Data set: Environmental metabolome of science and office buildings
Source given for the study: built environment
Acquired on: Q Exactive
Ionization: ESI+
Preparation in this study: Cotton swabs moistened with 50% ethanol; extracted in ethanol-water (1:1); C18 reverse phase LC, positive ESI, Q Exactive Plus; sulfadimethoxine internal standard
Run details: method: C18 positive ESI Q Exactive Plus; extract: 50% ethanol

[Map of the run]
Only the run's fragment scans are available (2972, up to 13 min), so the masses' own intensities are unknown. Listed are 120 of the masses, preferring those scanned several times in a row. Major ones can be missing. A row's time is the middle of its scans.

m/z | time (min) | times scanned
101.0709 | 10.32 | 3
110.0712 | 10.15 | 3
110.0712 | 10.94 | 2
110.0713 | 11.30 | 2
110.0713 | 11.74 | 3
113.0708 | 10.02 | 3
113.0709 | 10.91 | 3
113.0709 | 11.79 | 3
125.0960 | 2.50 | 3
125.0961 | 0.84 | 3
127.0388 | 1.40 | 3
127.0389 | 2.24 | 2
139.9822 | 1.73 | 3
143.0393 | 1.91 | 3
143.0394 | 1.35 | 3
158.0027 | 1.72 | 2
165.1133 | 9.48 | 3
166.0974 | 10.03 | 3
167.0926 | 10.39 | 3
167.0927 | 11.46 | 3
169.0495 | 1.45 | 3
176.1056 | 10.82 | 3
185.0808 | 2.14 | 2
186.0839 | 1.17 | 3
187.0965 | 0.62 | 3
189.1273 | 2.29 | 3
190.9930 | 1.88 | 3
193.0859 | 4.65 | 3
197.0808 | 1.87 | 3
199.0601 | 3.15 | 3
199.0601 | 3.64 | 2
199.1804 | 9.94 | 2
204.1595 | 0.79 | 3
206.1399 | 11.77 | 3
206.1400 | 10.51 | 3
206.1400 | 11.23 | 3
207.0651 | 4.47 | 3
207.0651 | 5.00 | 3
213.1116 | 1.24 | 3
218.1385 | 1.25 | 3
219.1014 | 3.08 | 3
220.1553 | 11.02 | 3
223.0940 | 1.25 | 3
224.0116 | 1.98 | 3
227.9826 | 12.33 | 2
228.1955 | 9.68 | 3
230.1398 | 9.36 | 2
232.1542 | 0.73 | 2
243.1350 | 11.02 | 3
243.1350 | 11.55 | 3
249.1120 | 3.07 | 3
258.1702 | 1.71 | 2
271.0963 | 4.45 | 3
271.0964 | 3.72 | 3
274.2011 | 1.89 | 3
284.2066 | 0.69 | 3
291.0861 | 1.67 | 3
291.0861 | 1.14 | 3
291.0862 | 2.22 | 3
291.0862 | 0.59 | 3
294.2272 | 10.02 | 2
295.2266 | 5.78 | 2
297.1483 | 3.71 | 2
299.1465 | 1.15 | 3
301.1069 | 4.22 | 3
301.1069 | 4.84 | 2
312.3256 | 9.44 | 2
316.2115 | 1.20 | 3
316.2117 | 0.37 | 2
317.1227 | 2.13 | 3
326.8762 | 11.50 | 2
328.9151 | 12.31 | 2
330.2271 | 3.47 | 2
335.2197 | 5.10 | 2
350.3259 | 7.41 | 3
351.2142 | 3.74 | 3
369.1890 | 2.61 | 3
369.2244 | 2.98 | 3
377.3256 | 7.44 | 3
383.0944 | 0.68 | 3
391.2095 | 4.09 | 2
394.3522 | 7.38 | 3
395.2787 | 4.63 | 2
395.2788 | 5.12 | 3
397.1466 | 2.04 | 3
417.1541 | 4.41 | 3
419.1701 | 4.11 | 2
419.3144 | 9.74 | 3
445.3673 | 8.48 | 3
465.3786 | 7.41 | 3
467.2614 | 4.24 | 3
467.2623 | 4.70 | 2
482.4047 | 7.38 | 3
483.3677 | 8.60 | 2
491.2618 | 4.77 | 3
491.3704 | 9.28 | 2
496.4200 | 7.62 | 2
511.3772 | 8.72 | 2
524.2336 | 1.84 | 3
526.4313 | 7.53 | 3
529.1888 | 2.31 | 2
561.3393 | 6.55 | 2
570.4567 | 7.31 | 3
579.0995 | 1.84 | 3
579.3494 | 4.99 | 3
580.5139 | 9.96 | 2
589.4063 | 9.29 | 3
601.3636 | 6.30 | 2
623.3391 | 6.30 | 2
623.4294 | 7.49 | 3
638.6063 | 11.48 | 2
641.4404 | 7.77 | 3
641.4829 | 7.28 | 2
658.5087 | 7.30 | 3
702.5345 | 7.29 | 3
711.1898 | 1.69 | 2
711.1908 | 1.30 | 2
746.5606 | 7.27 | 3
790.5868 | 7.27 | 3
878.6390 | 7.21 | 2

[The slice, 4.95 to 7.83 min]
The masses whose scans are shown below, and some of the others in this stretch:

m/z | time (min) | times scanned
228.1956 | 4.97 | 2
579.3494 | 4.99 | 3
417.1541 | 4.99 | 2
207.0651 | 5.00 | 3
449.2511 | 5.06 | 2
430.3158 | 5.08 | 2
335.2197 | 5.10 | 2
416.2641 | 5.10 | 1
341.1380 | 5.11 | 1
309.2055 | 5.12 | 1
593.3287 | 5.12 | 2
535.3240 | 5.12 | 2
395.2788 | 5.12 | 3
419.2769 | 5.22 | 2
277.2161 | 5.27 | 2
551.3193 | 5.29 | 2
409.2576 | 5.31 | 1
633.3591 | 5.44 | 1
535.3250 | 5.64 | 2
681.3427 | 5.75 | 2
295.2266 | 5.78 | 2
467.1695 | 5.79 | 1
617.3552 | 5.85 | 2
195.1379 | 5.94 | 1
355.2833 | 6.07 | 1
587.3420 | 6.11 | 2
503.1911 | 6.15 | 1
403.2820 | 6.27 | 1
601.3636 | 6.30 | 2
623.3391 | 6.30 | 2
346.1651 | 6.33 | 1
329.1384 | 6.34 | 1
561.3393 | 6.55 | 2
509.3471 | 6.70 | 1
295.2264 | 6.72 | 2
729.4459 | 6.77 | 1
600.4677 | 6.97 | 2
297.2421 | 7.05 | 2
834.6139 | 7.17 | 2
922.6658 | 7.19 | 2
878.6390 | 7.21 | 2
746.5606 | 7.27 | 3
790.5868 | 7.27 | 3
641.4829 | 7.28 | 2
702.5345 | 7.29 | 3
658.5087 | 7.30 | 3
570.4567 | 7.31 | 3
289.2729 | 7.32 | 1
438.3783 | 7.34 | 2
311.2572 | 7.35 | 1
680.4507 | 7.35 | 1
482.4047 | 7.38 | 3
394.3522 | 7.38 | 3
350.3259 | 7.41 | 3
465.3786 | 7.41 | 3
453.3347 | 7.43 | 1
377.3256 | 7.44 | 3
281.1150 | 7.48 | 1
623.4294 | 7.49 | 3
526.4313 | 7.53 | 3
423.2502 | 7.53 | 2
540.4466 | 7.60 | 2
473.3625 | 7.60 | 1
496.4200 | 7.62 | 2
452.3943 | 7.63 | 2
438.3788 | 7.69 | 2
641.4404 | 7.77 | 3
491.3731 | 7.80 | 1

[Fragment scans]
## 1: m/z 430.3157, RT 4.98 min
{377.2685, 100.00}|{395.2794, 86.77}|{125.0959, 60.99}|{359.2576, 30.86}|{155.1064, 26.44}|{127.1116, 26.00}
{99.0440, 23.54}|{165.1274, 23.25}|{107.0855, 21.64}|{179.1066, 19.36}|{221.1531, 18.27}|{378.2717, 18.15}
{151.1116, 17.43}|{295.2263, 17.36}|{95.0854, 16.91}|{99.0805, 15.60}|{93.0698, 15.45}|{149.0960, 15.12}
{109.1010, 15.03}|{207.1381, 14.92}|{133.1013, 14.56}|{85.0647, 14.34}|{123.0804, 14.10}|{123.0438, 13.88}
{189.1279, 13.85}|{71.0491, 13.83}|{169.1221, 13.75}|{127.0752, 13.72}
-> C23H44NO6+; most likely C23H40O6 as [M+NH4]+. No structure assigned.
Peak assignments: 395.2794 C23H39O5+ (loss of H2O + NH3); 377.2685 C23H37O4+ (loss of 2 H2O + NH3); 359.2576 C23H35O3+; 295.2263 C18H31O3+ (loss of C5H13NO3); 221.1531 C14H21O2+; 207.1381 C13H19O2+; 189.1279 C13H17O+; 179.1066 C11H15O2+; 169.1221 C10H17O2+; 165.1274 C11H17O+; 155.1064 C9H15O2+; 151.1116 C10H15O+; 149.0960 C10H13O+; 133.1013 C10H13+; 127.1116 C8H15O+; 127.0752 C7H11O2+; 123.0804 C8H11O+; 123.0438 C7H7O2+; 109.1010 C8H13+; 107.0855 C8H11+; 99.0805 C6H11O+; 99.0440 C5H7O2+; 95.0854 C7H11+; 93.0698 C7H9+; 85.0647 C5H9O+; 71.0491 C4H7O+

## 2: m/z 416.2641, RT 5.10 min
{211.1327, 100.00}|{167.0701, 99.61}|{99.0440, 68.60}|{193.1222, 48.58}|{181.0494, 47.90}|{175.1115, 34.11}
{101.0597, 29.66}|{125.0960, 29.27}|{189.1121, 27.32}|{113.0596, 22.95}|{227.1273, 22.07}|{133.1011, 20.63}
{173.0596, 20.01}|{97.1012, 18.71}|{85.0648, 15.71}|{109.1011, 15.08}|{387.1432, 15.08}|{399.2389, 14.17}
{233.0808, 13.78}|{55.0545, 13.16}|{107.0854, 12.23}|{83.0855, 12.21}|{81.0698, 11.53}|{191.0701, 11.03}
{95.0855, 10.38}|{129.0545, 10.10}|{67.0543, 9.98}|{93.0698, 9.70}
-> C21H38NO7+; most likely C21H34O7 as [M+NH4]+. No structure assigned.
Peak assignments: 227.1273 C12H19O4+ (loss of C9H19NO3); 211.1327 C12H19O3+; 193.1222 C12H17O2+; 191.0701 C11H11O3+; 189.1121 C9H17O4+; 181.0494 C9H9O4+; 175.1115 C12H15O+; 173.0596 C11H9O2+; 167.0701 C9H11O3+; 133.1011 C10H13+; 129.0545 C6H9O3+; 113.0596 C6H9O2+; 109.1011 C8H13+; 107.0854 C8H11+; 101.0597 C5H9O2+; 99.0440 C5H7O2+; 97.1012 C7H13+; 95.0855 C7H11+; 93.0698 C7H9+; 85.0648 C5H9O+; 83.0855 C6H11+; 81.0698 C6H9+; 67.0543 C5H7+; 55.0545 C4H7+

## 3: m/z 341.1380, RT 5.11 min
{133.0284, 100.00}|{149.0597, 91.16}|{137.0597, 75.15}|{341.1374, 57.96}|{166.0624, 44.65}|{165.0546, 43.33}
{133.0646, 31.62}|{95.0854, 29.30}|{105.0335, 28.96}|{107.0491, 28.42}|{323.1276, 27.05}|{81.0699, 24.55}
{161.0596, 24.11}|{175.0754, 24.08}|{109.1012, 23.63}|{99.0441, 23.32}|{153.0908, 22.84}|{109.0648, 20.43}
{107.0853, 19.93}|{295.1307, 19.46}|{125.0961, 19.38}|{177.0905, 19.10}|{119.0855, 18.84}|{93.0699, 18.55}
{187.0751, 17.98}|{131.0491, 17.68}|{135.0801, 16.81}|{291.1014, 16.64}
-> Composition C20H21O5+; not identified further.
Peak assignments: 341.1374 precursor; 323.1276 C20H19O4+ (loss of H2O); 291.1014 C19H15O3+; 187.0751 C12H11O2+ (loss of C8H10O3); 177.0905 C11H13O2+ (loss of C9H8O3); 175.0754 C11H11O2+ (loss of C9H10O3); 166.0624 C9H10O3+•; 165.0546 C9H9O3+ (loss of C11H12O2); 161.0596 C10H9O2+ (loss of C10H12O3); 153.0908 C9H13O2+ (loss of C11H8O3); 149.0597 C9H9O2+ (loss of C11H12O3); 137.0597 C8H9O2+; 135.0801 C9H11O+; 133.0646 C9H9O+; 133.0284 C8H5O2+; 131.0491 C9H7O+; 119.0855 C9H11+; 109.1012 C8H13+; 109.0648 C7H9O+; 107.0853 C8H11+; 107.0491 C7H7O+; 105.0335 C7H5O+; 99.0441 C5H7O2+; 95.0854 C7H11+; 93.0699 C7H9+; 81.0699 C6H9+

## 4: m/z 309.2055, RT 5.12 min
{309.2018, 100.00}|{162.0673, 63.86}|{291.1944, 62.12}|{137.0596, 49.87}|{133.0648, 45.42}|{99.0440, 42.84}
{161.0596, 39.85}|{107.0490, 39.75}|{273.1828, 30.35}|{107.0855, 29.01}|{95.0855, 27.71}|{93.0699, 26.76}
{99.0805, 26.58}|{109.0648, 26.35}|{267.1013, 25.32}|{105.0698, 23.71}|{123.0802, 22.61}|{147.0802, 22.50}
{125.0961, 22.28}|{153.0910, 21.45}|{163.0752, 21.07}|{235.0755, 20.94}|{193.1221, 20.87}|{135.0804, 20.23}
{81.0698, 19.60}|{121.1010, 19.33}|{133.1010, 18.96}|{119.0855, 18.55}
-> Tentative composition C18H29O4+.
Peak assignments: 291.1944 C18H27O3+ (loss of H2O); 193.1221 C12H17O2+ (loss of C6H12O2); 163.0752 C10H11O2+ (loss of C8H18O2); 162.0673 C10H10O2+•; 161.0596 C10H9O2+; 153.0910 C9H13O2+ (loss of C9H16O2); 147.0802 C10H11O+ (loss of C8H18O3); 137.0596 C8H9O2+ (loss of C10H20O2); 135.0804 C9H11O+ (loss of C9H18O3); 133.1010 C10H13+ (loss of C8H16O4); 133.0648 C9H9O+ (loss of C9H20O3); 123.0802 C8H11O+ (loss of C10H18O3); 119.0855 C9H11+ (loss of C9H18O4); 109.0648 C7H9O+; 107.0855 C8H11+; 107.0490 C7H7O+; 105.0698 C8H9+; 99.0805 C6H11O+; 99.0440 C5H7O2+; 95.0855 C7H11+; 93.0699 C7H9+; 81.0698 C6H9+

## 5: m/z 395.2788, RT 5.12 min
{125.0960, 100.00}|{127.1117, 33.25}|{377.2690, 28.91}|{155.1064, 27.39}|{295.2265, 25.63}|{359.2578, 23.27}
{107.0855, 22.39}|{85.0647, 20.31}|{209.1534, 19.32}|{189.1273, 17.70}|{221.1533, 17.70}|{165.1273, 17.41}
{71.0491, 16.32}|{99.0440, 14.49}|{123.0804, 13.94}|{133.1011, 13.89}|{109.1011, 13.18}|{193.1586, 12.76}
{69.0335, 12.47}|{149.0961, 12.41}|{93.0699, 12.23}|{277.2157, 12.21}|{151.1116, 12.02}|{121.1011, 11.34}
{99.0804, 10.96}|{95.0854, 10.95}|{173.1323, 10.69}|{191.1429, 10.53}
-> Elutes with scan 1, and together they fit one molecule, C23H40O6, as [M+NH4]+ there and [M+H-H2O]+ here. The ion is then C23H39O5+.
Peak assignments: 377.2690 C23H37O4+ (loss of H2O); 359.2578 C23H35O3+ (loss of 2 H2O); 295.2265 C18H31O3+ (loss of C5H8O2); 277.2157 C18H29O2+ (loss of C5H10O3); 221.1533 C14H21O2+ (loss of C9H18O3); 209.1534 C13H21O2+ (loss of C10H18O3); 193.1586 C13H21O+; 191.1429 C13H19O+; 189.1273 C13H17O+; 173.1323 C13H17+; 165.1273 C11H17O+; 155.1064 C9H15O2+; 151.1116 C10H15O+; 149.0961 C10H13O+; 133.1011 C10H13+; 127.1117 C8H15O+; 123.0804 C8H11O+; 109.1011 C8H13+; 107.0855 C8H11+; 99.0804 C6H11O+; 99.0440 C5H7O2+; 95.0854 C7H11+; 93.0699 C7H9+; 85.0647 C5H9O+; 71.0491 C4H7O+; 69.0335 C4H5O+

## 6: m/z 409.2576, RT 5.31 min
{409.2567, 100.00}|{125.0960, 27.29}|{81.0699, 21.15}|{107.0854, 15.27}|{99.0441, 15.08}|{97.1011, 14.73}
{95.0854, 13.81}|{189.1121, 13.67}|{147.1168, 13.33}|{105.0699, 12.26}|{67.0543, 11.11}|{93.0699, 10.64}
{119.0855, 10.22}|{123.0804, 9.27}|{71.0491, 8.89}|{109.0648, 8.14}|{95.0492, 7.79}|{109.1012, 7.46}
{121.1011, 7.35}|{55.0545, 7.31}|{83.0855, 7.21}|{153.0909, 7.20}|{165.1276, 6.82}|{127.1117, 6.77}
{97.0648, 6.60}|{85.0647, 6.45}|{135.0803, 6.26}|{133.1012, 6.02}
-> Tentative composition C23H37O6+. This ion alone may not settle the call.
Peak assignments: 409.2567 precursor; 189.1121 C9H17O4+; 165.1276 C11H17O+; 153.0909 C9H13O2+; 147.1168 C11H15+; 135.0803 C9H11O+; 133.1012 C10H13+; 127.1117 C8H15O+; 123.0804 C8H11O+; 119.0855 C9H11+; 109.1012 C8H13+; 109.0648 C7H9O+; 107.0854 C8H11+; 105.0699 C8H9+; 99.0441 C5H7O2+; 97.1011 C7H13+; 97.0648 C6H9O+; 95.0854 C7H11+; 95.0492 C6H7O+; 93.0699 C7H9+; 85.0647 C5H9O+; 83.0855 C6H11+; 81.0699 C6H9+; 71.0491 C4H7O+; 67.0543 C5H7+; 55.0545 C4H7+

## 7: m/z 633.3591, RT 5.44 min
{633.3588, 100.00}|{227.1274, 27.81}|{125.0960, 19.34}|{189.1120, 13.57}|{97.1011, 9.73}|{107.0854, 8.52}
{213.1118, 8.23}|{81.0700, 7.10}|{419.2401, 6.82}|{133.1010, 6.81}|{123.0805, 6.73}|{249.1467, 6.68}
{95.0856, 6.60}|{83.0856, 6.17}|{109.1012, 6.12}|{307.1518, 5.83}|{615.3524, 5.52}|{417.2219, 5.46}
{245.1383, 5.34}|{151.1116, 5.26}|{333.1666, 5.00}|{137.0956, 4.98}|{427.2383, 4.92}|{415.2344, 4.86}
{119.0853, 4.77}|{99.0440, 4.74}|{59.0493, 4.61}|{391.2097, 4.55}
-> Composition C30H53N2O12+; not identified further. This ion alone may not settle the call.
Peak assignments: 633.3588 precursor; 417.2219 C19H33N2O8+; 245.1383 C12H21O5+; 227.1274 C12H19O4+; 213.1118 C11H17O4+; 189.1120 C9H17O4+; 151.1116 C10H15O+; 137.0956 C9H13O+; 133.1010 C10H13+; 123.0805 C8H11O+; 119.0853 C9H11+; 109.1012 C8H13+; 107.0854 C8H11+; 99.0440 C5H7O2+; 97.1011 C7H13+; 95.0856 C7H11+; 83.0856 C6H11+; 81.0700 C6H9+; 59.0493 C3H7O+

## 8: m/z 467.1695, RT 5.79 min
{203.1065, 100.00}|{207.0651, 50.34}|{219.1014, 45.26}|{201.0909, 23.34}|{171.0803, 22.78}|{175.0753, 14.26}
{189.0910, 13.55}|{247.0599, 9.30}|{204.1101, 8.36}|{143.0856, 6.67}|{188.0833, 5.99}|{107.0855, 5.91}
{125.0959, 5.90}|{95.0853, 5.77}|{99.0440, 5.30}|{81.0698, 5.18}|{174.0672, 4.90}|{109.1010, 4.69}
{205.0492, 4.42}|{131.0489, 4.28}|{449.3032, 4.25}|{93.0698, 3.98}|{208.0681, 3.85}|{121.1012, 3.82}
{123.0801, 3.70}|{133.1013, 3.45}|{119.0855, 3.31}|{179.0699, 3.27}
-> Precursor ion composition C26H27O8+; no structure assigned.
Peak assignments: 247.0599 C13H11O5+; 219.1014 C13H15O3+; 207.0651 C11H11O4+; 205.0492 C11H9O4+; 203.1065 C13H15O2+; 201.0909 C13H13O2+; 189.0910 C12H13O2+; 175.0753 C11H11O2+; 171.0803 C12H11O+; 143.0856 C11H11+; 131.0489 C9H7O+; 109.1010 C8H13+; 107.0855 C8H11+; 99.0440 C5H7O2+; 95.0853 C7H11+; 81.0698 C6H9+

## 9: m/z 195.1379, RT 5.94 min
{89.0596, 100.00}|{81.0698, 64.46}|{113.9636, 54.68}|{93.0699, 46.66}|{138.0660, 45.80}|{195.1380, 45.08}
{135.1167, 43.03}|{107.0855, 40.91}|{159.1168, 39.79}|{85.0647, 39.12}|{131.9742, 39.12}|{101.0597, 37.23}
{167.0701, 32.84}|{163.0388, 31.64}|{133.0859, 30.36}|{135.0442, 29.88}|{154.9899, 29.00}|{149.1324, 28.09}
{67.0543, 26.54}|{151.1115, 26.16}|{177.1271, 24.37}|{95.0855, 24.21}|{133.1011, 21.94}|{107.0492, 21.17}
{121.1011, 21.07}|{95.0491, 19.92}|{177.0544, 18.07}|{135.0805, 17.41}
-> Composition C12H19O2+; not identified further.
Peak assignments: 195.1380 precursor; 177.1271 C12H17O+ (loss of H2O); 159.1168 C12H15+ (loss of 2 H2O); 151.1115 C10H15O+ (loss of C2H4O); 149.1324 C11H17+ (loss of CH2O2); 135.1167 C10H15+ (loss of C2H4O2); 135.0805 C9H11O+ (loss of C3H8O); 133.1011 C10H13+ (loss of C2H6O2); 107.0855 C8H11+ (loss of C4H8O2); 107.0492 C7H7O+ (loss of C5H12O); 101.0597 C5H9O2+ (loss of C7H10); 95.0855 C7H11+ (loss of C5H8O2); 95.0491 C6H7O+ (loss of C6H12O); 93.0699 C7H9+ (loss of C5H10O2); 85.0647 C5H9O+ (loss of C7H10O); 81.0698 C6H9+ (loss of C6H10O2); 67.0543 C5H7+ (loss of C7H12O2)

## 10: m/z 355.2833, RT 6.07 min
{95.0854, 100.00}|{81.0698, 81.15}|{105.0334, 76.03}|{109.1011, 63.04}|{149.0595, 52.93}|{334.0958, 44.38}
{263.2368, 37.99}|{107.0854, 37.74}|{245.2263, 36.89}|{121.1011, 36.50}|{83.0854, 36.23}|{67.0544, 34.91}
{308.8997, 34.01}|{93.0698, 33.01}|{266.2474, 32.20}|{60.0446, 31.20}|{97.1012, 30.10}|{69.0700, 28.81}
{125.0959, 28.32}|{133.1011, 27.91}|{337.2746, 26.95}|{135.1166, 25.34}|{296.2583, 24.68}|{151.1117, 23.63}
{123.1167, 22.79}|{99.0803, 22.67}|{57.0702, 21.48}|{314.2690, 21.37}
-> Composition C21H39O4+; not identified further.
Peak assignments: 337.2746 C21H37O3+ (loss of H2O); 263.2368 C18H31O+ (loss of C3H8O3); 245.2263 C18H29+; 151.1117 C10H15O+; 149.0595 C9H9O2+; 135.1166 C10H15+; 133.1011 C10H13+; 123.1167 C9H15+; 109.1011 C8H13+; 107.0854 C8H11+; 105.0334 C7H5O+; 99.0803 C6H11O+; 97.1012 C7H13+; 95.0854 C7H11+; 93.0698 C7H9+; 83.0854 C6H11+; 81.0698 C6H9+; 69.0700 C5H9+; 67.0544 C5H7+; 57.0702 C4H9+

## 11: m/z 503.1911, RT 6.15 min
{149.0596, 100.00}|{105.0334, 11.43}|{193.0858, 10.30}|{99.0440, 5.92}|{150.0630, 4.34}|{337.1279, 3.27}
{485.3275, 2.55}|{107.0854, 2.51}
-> Tentative composition C26H31O10+.
Peak assignments: 193.0858 C11H13O3+; 149.0596 C9H9O2+; 105.0334 C7H5O+; 99.0440 C5H7O2+

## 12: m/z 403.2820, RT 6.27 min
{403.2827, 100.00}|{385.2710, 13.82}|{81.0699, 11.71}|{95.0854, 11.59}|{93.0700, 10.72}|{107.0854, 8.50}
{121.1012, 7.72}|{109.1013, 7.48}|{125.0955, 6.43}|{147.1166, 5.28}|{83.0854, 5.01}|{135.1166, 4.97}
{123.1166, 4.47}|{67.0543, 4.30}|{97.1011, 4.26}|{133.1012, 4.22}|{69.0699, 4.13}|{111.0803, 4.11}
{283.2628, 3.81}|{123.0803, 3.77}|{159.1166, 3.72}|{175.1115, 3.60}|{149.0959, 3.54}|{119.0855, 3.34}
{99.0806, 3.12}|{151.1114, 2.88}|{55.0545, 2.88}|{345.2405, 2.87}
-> C23H40NaO4+; most likely C23H40O4 as [M+Na]+. No structure assigned.
Peak assignments: 403.2827 precursor; 385.2710 C23H38NaO3+ (loss of H2O); 345.2405 C20H34NaO3+ (loss of C3H6O); 283.2628 C18H35O2+ (loss of C5H5NaO2); 175.1115 C12H15O+; 159.1166 C12H15+; 151.1114 C10H15O+; 149.0959 C10H13O+; 147.1166 C11H15+; 135.1166 C10H15+; 133.1012 C10H13+; 123.1166 C9H15+; 123.0803 C8H11O+; 119.0855 C9H11+; 111.0803 C7H11O+; 109.1013 C8H13+; 107.0854 C8H11+; 99.0806 C6H11O+; 97.1011 C7H13+; 95.0854 C7H11+; 93.0700 C7H9+; 83.0854 C6H11+; 81.0699 C6H9+; 69.0699 C5H9+; 67.0543 C5H7+; 55.0545 C4H7+

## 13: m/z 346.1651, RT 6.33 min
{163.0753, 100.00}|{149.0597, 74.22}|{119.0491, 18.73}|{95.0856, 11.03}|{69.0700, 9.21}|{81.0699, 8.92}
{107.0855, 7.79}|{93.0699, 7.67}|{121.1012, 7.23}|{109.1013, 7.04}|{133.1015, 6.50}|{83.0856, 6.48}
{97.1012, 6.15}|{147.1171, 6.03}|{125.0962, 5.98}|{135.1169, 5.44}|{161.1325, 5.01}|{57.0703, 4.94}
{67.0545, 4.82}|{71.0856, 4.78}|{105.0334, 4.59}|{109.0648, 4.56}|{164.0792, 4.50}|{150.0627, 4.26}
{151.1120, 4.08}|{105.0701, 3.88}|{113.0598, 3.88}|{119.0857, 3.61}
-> C19H24NO5+; most likely C19H20O5 as [M+NH4]+. No structure assigned. Class: Benzene and substituted derivatives.
Chance of each structure for C19H20O5 [M+NH4]+: 2-(2-benzoyloxyethoxy)ethyl 4-methylbenzoate, Cc1ccc(C(=O)OCCOCCOC(=O)c2ccccc2)cc1, p=0.39; Cc1cccc(C(=O)OCCOCCOC(=O)c2ccccc2)c1 (in silico), p=0.04; other, p=0.57
Peak assignments: 163.0753 C10H11O2+ (loss of C9H13NO3); 161.1325 C12H17+ (loss of C7H7NO5); 151.1120 C10H15O+ (loss of C9H9NO4); 149.0597 C9H9O2+ (loss of C10H15NO3); 147.1171 C11H15+ (loss of C8H9NO5); 135.1169 C10H15+; 133.1015 C10H13+; 119.0491 C8H7O+; 109.1013 C8H13+; 109.0648 C7H9O+; 107.0855 C8H11+; 105.0334 C7H5O+; 97.1012 C7H13+; 95.0856 C7H11+; 93.0699 C7H9+; 83.0856 C6H11+; 81.0699 C6H9+; 71.0856 C5H11+; 69.0700 C5H9+; 67.0545 C5H7+; 57.0703 C4H9+

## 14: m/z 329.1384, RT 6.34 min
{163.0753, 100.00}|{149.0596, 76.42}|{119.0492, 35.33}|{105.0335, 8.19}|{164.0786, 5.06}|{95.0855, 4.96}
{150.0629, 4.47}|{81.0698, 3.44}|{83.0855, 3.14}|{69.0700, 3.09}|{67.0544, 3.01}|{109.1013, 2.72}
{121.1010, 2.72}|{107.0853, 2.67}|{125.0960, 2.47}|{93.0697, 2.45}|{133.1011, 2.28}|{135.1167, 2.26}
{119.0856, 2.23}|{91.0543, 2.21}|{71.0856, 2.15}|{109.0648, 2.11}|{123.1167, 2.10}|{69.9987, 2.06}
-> Comes out with scan 13, and the two masses fit one molecule, C19H20O5, as [M+NH4]+ there and [M+H]+ here. [M+H]+ of C19H20O5; best candidate, uncertain: 2-(2-benzoyloxyethoxy)ethyl 4-methylbenzoate, Cc1ccc(C(=O)OCCOCCOC(=O)c2ccccc2)cc1. Class: Benzene and substituted derivatives.
Chance of each structure for C19H20O5 [M+H]+: 2-(2-benzoyloxyethoxy)ethyl 4-methylbenzoate, Cc1ccc(C(=O)OCCOCCOC(=O)c2ccccc2)cc1, p=0.60; other, p=0.40
Peak assignments: 163.0753 C10H11O2+ (loss of C9H10O3); 149.0596 C9H9O2+ (loss of C10H12O3); 119.0492 C8H7O+; 105.0335 C7H5O+; 95.0855 C7H11+

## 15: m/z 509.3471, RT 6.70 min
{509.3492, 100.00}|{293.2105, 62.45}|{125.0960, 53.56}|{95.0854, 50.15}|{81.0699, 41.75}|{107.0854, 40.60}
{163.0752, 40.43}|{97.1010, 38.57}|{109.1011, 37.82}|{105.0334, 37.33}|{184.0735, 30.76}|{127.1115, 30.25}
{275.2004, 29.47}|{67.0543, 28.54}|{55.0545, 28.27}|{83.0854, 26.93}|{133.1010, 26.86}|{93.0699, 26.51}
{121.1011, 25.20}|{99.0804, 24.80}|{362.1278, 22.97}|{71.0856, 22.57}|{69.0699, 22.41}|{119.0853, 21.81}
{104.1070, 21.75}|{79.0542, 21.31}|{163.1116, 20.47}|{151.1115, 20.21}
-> Low-mass fragments fit 163.1116 C11H15O+, 151.1115 C10H15O+, 133.1010 C10H13+, 127.1115 C8H15O+, 119.0853 C9H11+, 109.1011 C8H13+, 107.0854 C8H11+, 104.1070 C5H14NO+, 99.0804 C6H11O+, 97.1010 C7H13+, 95.0854 C7H11+, 93.0699 C7H9+, 83.0854 C6H11+, 81.0699 C6H9+, 79.0542 C6H7+, 71.0856 C5H11+, 69.0699 C5H9+, 67.0543 C5H7+, 55.0545 C4H7+.

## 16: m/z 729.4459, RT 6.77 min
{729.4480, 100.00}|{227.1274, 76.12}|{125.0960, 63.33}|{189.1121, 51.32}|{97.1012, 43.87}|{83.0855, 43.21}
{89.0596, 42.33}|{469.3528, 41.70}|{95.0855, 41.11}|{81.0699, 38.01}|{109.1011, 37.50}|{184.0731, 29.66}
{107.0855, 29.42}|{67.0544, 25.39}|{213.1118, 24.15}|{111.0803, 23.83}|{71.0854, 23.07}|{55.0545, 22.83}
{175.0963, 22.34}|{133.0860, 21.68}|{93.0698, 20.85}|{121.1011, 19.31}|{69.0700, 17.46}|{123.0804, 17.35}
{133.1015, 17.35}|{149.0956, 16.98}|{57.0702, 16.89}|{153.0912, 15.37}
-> Low-mass fragments fit 153.0912 C9H13O2+, 149.0956 C10H13O+, 133.1015 C10H13+, 133.0860 C6H13O3+, 123.0804 C8H11O+, 111.0803 C7H11O+, 109.1011 C8H13+, 107.0855 C8H11+, 97.1012 C7H13+, 95.0855 C7H11+, 93.0698 C7H9+, 89.0596 C4H9O2+, 83.0855 C6H11+, 81.0699 C6H9+, 71.0854 C5H11+, 69.0700 C5H9+, 67.0544 C5H7+, 57.0702 C4H9+, 55.0545 C4H7+.

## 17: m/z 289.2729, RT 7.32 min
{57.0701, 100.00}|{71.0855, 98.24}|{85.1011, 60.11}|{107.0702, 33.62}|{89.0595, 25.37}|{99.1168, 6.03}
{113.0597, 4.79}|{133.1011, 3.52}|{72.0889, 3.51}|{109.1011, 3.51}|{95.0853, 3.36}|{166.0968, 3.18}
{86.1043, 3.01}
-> C17H37O3+; most likely C17H36O3 as [M+H]+. No structure assigned. Class: Organooxygen compounds.
Chance of each structure for C17H36O3 [M+H]+: 2-(2-tridecoxyethoxy)ethanol, CCCCCCCCCCCCCOCCOCCO, p=0.27; other, p=0.73
Peak assignments: 107.0702 C4H11O3+ (loss of C13H26); 99.1168 C7H15+ (loss of C10H22O3); 85.1011 C6H13+; 71.0855 C5H11+; 57.0701 C4H9+

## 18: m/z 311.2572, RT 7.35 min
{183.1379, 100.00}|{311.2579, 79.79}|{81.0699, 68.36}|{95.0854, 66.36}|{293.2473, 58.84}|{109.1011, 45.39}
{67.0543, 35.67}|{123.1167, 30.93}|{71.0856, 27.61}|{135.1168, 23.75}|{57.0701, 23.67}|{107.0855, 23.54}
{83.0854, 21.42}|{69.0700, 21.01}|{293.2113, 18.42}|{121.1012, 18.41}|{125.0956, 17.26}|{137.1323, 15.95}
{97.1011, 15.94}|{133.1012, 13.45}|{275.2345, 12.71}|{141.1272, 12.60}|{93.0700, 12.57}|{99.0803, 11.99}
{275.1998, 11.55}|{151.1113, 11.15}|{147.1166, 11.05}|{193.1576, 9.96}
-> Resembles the [M+H-H2O]+ spectrum of 8-hydroxy-8-(3-octyloxiran-2-yl)octanoic acid (CCCCCCCCC1OC1C(O)CCCCCCC(=O)O, m/z 297.2424); the precursor differs by +CH2. That gives C19H35O3+. The scaffold is a hypothesis.
Peak assignments: 311.2579 precursor; 293.2473 C19H33O2+ (loss of H2O); 193.1576 C13H21O+ (loss of C6H14O2); 183.1379 C11H19O2+ (loss of C8H16O); 147.1166 C11H15+; 141.1272 C9H17O+ (loss of C10H18O2); 137.1323 C10H17+ (loss of C9H18O3); 135.1168 C10H15+ (loss of C9H20O3); 133.1012 C10H13+; 123.1167 C9H15+ (loss of C10H20O3); 109.1011 C8H13+; 107.0855 C8H11+; 99.0803 C6H11O+; 97.1011 C7H13+; 95.0854 C7H11+; 93.0700 C7H9+; 83.0854 C6H11+; 81.0699 C6H9+; 71.0856 C5H11+; 69.0700 C5H9+; 67.0543 C5H7+; 57.0701 C4H9+

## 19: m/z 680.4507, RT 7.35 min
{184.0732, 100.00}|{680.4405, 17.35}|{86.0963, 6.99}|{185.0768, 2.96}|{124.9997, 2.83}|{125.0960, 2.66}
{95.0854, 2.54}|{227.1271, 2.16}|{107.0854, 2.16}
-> Composition C34H67NO10P+; not identified further. Class: Glycerophospholipids.
Peak assignments: 184.0732 C5H15NO4P+; 86.0963 C5H12N+

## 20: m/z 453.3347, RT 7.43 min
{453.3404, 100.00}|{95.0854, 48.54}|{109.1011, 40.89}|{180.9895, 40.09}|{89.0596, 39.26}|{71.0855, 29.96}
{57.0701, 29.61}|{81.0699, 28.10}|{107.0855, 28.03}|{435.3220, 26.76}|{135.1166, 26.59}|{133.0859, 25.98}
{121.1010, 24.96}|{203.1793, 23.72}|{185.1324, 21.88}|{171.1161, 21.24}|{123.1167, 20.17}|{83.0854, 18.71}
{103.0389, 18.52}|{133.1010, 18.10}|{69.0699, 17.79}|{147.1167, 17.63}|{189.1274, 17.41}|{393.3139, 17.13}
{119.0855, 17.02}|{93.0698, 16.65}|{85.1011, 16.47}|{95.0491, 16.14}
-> Ranked ion formulas (unconfirmed): C23H50O6P+ 0.28. Neutral losses: C2H4O2 to 393.3139. Low-mass fragments fit 171.1161 C13H15+, 147.1167 C11H15+, 135.1166 C10H15+, 133.1010 C10H13+, 133.0859 C6H13O3+, 123.1167 C9H15+, 119.0855 C9H11+, 109.1011 C8H13+, 107.0855 C8H11+, 103.0389 C4H7O3+, 95.0854 C7H11+, 95.0491 C6H7O+, 93.0698 C7H9+, 89.0596 C4H9O2+, 85.1011 C6H13+, 83.0854 C6H11+, 81.0699 C6H9+, 71.0855 C5H11+, 69.0699 C5H9+, 57.0701 C4H9+.

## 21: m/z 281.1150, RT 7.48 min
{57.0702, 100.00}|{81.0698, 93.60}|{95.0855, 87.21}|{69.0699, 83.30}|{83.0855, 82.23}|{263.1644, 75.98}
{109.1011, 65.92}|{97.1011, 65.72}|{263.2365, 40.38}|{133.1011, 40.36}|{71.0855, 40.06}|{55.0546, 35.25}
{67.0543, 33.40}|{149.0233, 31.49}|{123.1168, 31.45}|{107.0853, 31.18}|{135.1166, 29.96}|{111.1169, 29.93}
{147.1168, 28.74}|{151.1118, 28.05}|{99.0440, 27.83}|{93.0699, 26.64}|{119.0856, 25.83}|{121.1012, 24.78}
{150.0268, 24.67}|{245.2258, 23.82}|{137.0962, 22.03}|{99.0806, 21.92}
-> Ranked ion formulas (unconfirmed): C11H22O6P+ 0.40. Low-mass fragments fit 151.1118 C10H15O+, 147.1168 C11H15+, 137.0962 C9H13O+, 135.1166 C10H15+, 133.1011 C10H13+, 123.1168 C9H15+, 119.0856 C9H11+, 111.1169 C8H15+, 109.1011 C8H13+, 107.0853 C8H11+, 99.0806 C6H11O+, 99.0440 C5H7O2+, 97.1011 C7H13+, 95.0855 C7H11+, 93.0699 C7H9+, 83.0855 C6H11+, 81.0698 C6H9+, 71.0855 C5H11+, 69.0699 C5H9+, 67.0543 C5H7+, 57.0702 C4H9+, 55.0546 C4H7+.

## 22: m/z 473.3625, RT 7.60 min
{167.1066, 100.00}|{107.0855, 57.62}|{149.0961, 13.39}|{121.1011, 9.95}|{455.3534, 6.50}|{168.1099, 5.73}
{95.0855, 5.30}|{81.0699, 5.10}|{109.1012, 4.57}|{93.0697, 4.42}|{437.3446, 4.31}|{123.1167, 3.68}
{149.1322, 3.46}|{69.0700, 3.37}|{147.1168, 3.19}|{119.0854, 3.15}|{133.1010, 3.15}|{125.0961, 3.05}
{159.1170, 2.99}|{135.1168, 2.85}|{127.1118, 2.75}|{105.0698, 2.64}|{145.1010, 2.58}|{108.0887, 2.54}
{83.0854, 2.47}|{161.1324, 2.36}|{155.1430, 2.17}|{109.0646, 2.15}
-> Composition C30H49O4+; not identified further.
Peak assignments: 167.1066 C10H15O2+; 149.0961 C10H13O+; 109.1012 C8H13+; 107.0855 C8H11+; 95.0855 C7H11+; 93.0697 C7H9+; 81.0699 C6H9+

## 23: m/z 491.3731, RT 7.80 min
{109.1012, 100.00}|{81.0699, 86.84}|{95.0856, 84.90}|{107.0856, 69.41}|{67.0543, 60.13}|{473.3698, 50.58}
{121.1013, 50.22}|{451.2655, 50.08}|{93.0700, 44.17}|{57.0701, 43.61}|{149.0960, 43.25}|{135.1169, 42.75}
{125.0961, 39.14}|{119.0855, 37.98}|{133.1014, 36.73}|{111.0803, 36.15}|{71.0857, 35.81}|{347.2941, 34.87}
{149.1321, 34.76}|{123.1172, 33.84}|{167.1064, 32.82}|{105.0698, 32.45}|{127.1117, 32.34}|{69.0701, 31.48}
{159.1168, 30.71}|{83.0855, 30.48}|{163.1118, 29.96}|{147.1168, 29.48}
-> Composition C30H51O5+; not identified further.
Peak assignments: 347.2941 C23H39O2+ (loss of C7H12O3); 167.1064 C10H15O2+; 163.1118 C11H15O+; 159.1168 C12H15+; 149.1321 C11H17+; 149.0960 C10H13O+; 147.1168 C11H15+; 135.1169 C10H15+; 133.1014 C10H13+; 127.1117 C8H15O+; 123.1172 C9H15+; 119.0855 C9H11+; 111.0803 C7H11O+; 109.1012 C8H13+; 107.0856 C8H11+; 105.0698 C8H9+; 95.0856 C7H11+; 93.0700 C7H9+; 83.0855 C6H11+; 81.0699 C6H9+; 71.0857 C5H11+; 69.0701 C5H9+; 67.0543 C5H7+; 57.0701 C4H9+

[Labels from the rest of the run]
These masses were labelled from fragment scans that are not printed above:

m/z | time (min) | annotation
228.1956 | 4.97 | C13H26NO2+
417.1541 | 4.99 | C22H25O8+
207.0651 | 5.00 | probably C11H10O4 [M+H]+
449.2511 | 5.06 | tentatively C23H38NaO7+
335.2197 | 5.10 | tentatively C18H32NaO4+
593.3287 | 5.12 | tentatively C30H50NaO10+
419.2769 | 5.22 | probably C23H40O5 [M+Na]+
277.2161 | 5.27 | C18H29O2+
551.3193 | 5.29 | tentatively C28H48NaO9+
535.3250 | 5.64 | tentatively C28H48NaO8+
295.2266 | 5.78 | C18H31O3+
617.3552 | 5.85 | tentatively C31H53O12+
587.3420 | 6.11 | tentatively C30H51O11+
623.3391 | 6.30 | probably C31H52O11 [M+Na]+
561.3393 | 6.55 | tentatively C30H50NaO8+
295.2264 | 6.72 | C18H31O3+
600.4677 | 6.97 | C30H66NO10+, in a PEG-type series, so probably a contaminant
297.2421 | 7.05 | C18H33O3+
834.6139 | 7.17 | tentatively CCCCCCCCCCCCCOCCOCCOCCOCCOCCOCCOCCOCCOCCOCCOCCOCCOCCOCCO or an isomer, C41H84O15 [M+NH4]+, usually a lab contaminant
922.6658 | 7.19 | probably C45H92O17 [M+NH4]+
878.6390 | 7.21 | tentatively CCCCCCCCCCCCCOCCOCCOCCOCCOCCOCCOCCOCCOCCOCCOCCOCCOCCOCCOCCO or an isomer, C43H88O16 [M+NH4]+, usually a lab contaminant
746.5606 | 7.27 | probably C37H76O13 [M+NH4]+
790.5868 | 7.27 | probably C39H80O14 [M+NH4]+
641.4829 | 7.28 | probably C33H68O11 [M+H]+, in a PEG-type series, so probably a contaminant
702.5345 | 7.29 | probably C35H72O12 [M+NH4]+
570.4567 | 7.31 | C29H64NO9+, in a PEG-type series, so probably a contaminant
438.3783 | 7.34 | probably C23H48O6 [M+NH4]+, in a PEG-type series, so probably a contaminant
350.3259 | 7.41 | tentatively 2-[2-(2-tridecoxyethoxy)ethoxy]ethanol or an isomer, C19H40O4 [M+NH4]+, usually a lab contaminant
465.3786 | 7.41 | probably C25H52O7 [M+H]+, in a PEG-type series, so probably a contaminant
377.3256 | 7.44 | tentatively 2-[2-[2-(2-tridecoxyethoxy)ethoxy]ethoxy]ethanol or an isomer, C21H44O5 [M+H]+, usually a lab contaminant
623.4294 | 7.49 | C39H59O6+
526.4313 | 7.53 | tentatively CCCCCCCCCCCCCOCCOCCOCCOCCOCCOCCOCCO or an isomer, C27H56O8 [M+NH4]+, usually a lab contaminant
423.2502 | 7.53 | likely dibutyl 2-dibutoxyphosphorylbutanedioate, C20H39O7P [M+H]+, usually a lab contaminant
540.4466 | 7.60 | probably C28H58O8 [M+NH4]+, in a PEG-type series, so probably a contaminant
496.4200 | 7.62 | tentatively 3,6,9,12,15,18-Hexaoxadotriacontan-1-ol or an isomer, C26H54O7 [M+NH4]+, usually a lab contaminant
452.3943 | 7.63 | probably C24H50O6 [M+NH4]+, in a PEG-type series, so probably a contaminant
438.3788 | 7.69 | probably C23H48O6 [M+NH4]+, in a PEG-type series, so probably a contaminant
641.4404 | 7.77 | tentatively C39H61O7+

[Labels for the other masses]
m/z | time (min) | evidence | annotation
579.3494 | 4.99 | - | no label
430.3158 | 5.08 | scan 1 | probably C23H40O6 [M+NH4]+
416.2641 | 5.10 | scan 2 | probably C21H34O7 [M+NH4]+
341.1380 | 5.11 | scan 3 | C20H21O5+
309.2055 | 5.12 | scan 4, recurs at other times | tentatively C18H29O4+ (perhaps background, or a peak's tail)
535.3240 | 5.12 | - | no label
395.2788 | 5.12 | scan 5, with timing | probably [M+H-H2O]+ of the molecule that gives 430.3158 (C23H40O6)
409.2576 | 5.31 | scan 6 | tentatively C23H37O6+
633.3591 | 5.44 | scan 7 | probably C30H53N2O12+
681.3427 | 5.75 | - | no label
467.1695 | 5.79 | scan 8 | C26H27O8+
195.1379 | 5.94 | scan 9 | C12H19O2+
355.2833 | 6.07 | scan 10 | C21H39O4+
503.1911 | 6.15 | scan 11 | tentatively C26H31O10+
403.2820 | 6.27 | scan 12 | probably C23H40O4 [M+Na]+
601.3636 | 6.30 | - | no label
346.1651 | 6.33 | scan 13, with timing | probably [M+NH4]+ of the molecule that gives 329.1384 (tentatively 2-(2-benzoyloxyethoxy)ethyl 4-methylbenzoate), usually a lab contaminant
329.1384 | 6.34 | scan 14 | tentatively 2-(2-benzoyloxyethoxy)ethyl 4-methylbenzoate, C19H20O5 [M+H]+, usually a lab contaminant
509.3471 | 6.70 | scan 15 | no label
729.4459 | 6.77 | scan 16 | no label
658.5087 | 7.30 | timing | probably [M+NH4]+ of the molecule that gives 641.4829 (C33H68O11), in a PEG-type series, so probably a contaminant
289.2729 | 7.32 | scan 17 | probably C17H36O3 [M+H]+, in a PEG-type series, so probably a contaminant
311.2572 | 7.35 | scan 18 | C19H35O3+
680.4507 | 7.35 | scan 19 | C34H67NO10P+
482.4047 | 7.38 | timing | probably [M+NH4]+ of the molecule that gives 465.3786 (C25H52O7), in a PEG-type series, so probably a contaminant
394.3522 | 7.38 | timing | probably [M+NH4]+ of the molecule that gives 377.3256 (C21H44O5), usually a lab contaminant
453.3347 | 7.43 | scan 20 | no label
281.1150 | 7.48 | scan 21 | no label
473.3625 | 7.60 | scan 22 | C30H49O4+
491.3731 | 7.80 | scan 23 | C30H51O5+

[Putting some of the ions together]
- At 5.08 min, 2 masses probably come from one molecule, C23H40O6: 430.3158 [M+NH4]+ and 395.2788 [M+H-H2O]+.
- At 6.34 min, 2 masses probably come from one molecule, tentatively 2-(2-benzoyloxyethoxy)ethyl 4-methylbenzoate (C19H20O5), usually a lab contaminant: 329.1384 [M+H]+ and 346.1651 [M+NH4]+.
- At 7.28 min, 2 masses probably come from one molecule, C33H68O11, in a PEG-type series, so probably a contaminant: 641.4829 [M+H]+ and 658.5087 [M+NH4]+.
- At 7.41 min, 2 masses probably come from one molecule, C25H52O7, in a PEG-type series, so probably a contaminant: 465.3786 [M+H]+ and 482.4047 [M+NH4]+.
- At 7.44 min, 2 masses probably come from one molecule, tentatively 2-[2-[2-(2-tridecoxyethoxy)ethoxy]ethoxy]ethanol or an isomer (C21H44O5), usually a lab contaminant: 377.3256 [M+H]+ and 394.3522 [M+NH4]+.